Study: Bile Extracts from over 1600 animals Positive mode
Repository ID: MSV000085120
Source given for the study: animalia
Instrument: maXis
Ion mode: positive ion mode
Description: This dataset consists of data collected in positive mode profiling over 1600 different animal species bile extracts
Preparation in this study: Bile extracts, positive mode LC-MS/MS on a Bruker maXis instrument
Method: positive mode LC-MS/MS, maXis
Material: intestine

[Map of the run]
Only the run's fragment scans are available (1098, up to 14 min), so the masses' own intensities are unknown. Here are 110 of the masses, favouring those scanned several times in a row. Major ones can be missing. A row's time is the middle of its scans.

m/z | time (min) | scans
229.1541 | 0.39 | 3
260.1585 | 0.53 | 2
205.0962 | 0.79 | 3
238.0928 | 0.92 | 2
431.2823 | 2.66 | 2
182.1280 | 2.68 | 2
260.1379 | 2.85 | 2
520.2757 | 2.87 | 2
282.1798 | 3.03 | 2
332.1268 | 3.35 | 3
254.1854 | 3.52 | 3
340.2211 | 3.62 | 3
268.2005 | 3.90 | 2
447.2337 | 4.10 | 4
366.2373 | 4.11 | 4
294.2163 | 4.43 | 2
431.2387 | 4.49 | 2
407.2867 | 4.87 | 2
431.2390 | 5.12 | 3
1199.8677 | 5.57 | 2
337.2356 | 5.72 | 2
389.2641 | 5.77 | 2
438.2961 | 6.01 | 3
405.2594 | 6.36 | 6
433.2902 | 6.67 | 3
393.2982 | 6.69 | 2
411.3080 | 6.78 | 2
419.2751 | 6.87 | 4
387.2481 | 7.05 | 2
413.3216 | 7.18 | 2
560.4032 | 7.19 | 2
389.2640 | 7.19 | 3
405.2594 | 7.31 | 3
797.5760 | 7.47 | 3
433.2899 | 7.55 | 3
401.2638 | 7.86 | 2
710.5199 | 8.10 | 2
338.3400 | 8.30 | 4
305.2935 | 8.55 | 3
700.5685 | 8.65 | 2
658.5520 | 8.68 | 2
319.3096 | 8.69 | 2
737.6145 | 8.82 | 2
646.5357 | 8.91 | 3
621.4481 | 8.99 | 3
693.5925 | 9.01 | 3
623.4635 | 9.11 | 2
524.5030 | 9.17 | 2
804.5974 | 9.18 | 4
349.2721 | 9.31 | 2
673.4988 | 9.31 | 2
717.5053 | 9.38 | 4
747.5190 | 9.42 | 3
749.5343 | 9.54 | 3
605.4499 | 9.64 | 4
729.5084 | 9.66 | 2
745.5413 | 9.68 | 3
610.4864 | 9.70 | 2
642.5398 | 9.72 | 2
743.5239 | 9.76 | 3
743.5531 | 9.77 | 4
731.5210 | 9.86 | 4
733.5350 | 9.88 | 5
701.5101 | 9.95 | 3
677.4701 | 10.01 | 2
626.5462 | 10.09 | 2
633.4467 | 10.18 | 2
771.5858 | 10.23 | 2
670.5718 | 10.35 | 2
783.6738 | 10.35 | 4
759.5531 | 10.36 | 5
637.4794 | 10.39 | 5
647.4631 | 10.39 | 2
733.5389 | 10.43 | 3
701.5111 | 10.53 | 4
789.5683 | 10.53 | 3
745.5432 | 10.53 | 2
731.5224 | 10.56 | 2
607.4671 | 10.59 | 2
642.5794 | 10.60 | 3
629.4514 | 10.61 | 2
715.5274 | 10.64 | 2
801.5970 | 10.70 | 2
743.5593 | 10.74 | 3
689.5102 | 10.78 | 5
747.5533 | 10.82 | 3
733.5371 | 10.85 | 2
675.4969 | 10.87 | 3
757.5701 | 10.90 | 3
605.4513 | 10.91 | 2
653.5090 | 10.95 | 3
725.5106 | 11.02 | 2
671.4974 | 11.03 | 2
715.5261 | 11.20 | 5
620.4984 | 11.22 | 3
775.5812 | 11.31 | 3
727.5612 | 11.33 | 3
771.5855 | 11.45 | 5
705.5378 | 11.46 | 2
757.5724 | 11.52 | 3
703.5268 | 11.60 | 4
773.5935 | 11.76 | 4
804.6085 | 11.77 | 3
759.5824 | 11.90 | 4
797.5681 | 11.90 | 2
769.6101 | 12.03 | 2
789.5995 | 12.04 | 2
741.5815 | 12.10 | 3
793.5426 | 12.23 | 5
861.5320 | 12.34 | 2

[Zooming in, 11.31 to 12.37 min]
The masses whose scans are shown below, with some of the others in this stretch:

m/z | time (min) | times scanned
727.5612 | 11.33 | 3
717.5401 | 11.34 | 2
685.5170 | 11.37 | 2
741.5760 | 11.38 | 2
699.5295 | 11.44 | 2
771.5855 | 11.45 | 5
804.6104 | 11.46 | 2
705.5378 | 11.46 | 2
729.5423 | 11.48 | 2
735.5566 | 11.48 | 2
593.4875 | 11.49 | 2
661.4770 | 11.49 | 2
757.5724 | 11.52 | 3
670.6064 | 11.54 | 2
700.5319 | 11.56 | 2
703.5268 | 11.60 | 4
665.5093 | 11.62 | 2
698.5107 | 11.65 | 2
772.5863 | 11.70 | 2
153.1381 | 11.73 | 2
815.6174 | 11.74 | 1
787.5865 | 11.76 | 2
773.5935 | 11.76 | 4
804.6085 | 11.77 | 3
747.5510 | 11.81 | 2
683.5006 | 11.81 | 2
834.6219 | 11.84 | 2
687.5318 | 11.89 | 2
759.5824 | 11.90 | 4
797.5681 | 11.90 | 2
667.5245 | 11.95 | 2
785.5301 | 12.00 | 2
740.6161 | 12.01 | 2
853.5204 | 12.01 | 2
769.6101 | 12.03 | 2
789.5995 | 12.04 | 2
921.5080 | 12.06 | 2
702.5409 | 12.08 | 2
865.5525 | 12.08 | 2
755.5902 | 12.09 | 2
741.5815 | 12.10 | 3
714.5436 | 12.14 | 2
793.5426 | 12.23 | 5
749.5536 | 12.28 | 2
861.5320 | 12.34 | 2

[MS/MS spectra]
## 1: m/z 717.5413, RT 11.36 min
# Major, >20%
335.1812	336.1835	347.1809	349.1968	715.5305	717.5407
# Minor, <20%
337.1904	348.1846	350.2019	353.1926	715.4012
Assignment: Ion formula probably C45H74NaO5+. This scan alone may not settle the call. Confidence 0.69.
Ranked candidates for C45H74O5 [M+Na]+:
CCCCCC(O)C=CC1C(O)CC(O)C1CC=CCC(=O)OC1CCC2(C)C(=CCC3C2CCC2(C)C(C(C)CCCC(C)C)CCC32)C1, p=0.29
none of these, p=0.71

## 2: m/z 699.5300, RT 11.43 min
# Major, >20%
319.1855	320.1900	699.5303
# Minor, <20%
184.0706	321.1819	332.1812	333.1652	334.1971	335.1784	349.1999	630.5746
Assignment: Ion formula probably C45H72NaO4+. Another ion of the same compound would help confirm this. Confidence 0.71.
Peak formulas, by exact mass:
m/z 319.1855 C17H28NaO4+
m/z 699.5303 C45H72NaO4+ (precursor)

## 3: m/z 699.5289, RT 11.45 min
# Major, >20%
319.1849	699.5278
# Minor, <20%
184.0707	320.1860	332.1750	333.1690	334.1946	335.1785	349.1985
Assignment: Ion formula probably C45H72NaO4+. Another ion of the same compound would help confirm this. Confidence 0.65.
Peak formulas, by exact mass:
m/z 319.1849 C17H28NaO4+
m/z 699.5278 C45H72NaO4+ (precursor)

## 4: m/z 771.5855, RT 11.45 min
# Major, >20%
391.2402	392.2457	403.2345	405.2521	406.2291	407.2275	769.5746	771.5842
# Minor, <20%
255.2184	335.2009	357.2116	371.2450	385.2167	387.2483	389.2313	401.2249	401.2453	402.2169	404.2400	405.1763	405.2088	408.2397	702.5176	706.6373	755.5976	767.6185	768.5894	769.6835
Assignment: Ion formula probably C44H84O8P+. Another ion of the same compound would help confirm this.

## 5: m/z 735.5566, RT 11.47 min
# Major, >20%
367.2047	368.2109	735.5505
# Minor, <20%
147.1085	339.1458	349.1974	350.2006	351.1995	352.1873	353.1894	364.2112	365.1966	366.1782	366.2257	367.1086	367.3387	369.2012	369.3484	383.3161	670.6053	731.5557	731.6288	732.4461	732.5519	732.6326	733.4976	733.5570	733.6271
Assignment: Candidate ion formulas, none certain: C40H79O11+ 0.10. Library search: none.

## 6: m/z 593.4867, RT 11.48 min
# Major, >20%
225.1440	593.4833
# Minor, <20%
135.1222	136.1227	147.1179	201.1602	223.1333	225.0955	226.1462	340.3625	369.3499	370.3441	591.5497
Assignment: Ion formula probably C38H66NaO3+. Confidence 0.51. Likely class: Steroids and steroid derivatives.
Peak formulas, by exact mass:
m/z 223.1333 C13H19O3+
m/z 225.1440 C11H22NaO3+
m/z 593.4833 C38H66NaO3+ (precursor)

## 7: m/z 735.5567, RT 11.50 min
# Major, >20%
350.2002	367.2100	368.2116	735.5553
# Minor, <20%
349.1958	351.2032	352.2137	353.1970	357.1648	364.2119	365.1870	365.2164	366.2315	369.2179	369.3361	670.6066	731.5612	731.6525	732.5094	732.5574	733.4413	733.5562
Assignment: Candidate ion formulas, none certain: C40H79O11+ 0.19. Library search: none.

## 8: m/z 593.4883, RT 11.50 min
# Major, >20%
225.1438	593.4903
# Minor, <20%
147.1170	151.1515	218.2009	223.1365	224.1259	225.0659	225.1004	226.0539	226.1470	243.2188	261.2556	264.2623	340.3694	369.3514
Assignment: Ion formula probably C38H66NaO3+. Confidence 0.51.
Peak formulas, by exact mass:
m/z 147.1170 C11H15+
m/z 225.1438 C11H22NaO3+
m/z 369.3514 C27H45+
m/z 593.4903 C38H66NaO3+ (precursor)

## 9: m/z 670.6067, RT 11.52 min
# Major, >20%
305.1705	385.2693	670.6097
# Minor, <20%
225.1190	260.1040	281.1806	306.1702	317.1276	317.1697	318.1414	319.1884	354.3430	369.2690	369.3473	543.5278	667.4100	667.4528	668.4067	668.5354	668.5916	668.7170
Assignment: Ion formula probably C44H80NO3+. This scan alone may not settle the call. Some main peaks are unassigned, so the spectrum may be mixed.

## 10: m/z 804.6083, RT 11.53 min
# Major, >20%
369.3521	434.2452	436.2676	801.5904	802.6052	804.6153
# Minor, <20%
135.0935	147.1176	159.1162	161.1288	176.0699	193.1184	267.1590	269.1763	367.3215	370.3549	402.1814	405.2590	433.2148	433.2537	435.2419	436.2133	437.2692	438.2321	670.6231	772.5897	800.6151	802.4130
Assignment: Small ions: 159.1162 C12H15+. No confident formula. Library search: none.

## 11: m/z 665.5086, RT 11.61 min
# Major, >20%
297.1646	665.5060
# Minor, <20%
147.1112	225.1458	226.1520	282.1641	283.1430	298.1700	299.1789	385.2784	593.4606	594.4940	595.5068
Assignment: Candidate ion formulas, none certain: C38H69N2O7+ 0.08. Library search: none.

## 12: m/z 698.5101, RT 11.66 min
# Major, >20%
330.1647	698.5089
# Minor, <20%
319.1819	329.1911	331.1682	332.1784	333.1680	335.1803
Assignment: Candidate ion formulas, none certain: C39H73NO7P+ 0.59. The first would be C39H72NO7P as [M+H]+. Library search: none.

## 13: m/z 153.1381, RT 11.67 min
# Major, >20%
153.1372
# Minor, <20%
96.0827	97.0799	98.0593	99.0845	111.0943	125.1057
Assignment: Ion formula probably C9H17N2+. This scan alone may not settle the call.

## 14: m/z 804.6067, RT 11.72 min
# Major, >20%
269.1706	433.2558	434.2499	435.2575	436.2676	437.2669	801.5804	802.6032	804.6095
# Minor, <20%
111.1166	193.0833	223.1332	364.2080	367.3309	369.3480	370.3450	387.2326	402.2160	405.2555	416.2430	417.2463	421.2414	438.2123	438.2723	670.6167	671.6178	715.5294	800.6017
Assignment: Small ions: 111.1166 C8H15+. No confident formula. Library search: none.

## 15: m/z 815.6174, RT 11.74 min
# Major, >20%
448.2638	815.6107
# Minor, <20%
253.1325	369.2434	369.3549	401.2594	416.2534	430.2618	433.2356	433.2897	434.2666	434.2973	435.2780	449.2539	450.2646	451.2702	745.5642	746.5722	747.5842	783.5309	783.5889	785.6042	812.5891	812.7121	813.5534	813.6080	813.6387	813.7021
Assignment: Losses from the precursor: CH2O to 785.6042, CH4O to 783.5889. No confident formula. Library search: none.

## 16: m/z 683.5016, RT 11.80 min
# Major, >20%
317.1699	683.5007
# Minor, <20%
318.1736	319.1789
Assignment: Candidate ion formulas, none certain: C39H72O7P+ 0.10. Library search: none.

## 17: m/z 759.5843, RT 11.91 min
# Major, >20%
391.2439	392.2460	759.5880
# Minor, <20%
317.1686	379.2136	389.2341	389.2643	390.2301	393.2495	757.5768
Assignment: Candidate ion formulas, none certain: C43H84O8P+ 0.33. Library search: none.

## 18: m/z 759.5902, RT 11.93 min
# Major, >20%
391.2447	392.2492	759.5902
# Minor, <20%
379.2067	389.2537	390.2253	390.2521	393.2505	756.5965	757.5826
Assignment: Candidate ion formulas, none certain: C43H83O10+ 0.09. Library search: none.

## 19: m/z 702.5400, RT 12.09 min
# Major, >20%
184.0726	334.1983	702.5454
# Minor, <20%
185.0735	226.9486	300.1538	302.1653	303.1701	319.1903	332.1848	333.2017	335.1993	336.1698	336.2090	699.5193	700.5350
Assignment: Ion formula probably C39H77NO7P+. Confidence 0.79.
Peak formulas, by exact mass:
m/z 184.0726 C5H15NO4P+
m/z 319.1903 C19H27O4+
m/z 334.1983 C19H28NO4+
m/z 702.5454 C39H77NO7P+ (precursor)

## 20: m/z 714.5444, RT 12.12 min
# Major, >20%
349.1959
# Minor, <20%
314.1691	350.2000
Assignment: Candidate ion formulas, none certain: C40H76NO9+ 0.16; C40H77NO7P+ 0.12. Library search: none.

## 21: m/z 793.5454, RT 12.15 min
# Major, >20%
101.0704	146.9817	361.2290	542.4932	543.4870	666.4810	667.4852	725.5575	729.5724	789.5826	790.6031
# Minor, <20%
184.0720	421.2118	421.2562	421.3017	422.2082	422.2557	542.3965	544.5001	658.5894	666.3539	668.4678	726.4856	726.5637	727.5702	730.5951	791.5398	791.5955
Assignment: Small ions: 101.0704 C4H9N2O+. No confident formula. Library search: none.

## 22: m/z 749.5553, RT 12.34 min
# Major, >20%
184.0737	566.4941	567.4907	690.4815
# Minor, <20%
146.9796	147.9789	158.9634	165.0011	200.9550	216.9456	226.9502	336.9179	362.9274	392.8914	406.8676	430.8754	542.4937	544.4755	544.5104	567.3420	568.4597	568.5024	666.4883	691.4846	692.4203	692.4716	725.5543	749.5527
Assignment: Losses from the precursor: C3H9N to 690.4815. Candidate ion formulas, none certain: C41H79N2NaO6P+ 0.08. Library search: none.

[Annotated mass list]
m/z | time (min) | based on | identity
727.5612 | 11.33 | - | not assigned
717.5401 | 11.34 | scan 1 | tentatively C45H74NaO5+
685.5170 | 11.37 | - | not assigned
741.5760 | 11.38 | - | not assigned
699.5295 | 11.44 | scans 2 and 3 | tentatively C45H72NaO4+
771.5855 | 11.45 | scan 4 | tentatively C44H84O8P+
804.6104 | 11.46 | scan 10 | not assigned
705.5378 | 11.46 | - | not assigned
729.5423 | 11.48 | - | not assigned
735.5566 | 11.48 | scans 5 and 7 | not assigned
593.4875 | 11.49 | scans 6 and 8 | tentatively C38H66NaO3+
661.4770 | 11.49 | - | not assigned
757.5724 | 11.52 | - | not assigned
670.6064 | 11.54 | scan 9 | tentatively C44H80NO3+ (the spectrum may be mixed)
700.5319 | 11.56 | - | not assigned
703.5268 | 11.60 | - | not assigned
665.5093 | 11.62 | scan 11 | not assigned
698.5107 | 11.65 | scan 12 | not assigned
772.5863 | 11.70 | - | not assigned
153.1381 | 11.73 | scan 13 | tentatively C9H17N2+
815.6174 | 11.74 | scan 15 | not assigned
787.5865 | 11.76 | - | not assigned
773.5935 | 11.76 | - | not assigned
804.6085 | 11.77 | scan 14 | not assigned
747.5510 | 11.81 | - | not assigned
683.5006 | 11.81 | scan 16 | not assigned
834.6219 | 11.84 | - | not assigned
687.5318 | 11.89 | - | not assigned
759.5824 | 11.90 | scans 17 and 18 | not assigned
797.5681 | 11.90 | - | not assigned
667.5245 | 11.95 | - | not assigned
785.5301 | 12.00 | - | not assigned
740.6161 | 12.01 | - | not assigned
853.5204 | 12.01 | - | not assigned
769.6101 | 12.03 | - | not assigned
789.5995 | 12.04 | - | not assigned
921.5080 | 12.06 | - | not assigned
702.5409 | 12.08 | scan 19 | tentatively C39H77NO7P+
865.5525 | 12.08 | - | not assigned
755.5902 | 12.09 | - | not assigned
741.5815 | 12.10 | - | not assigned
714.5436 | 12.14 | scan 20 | not assigned
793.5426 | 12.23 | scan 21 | not assigned
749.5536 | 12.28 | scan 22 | not assigned
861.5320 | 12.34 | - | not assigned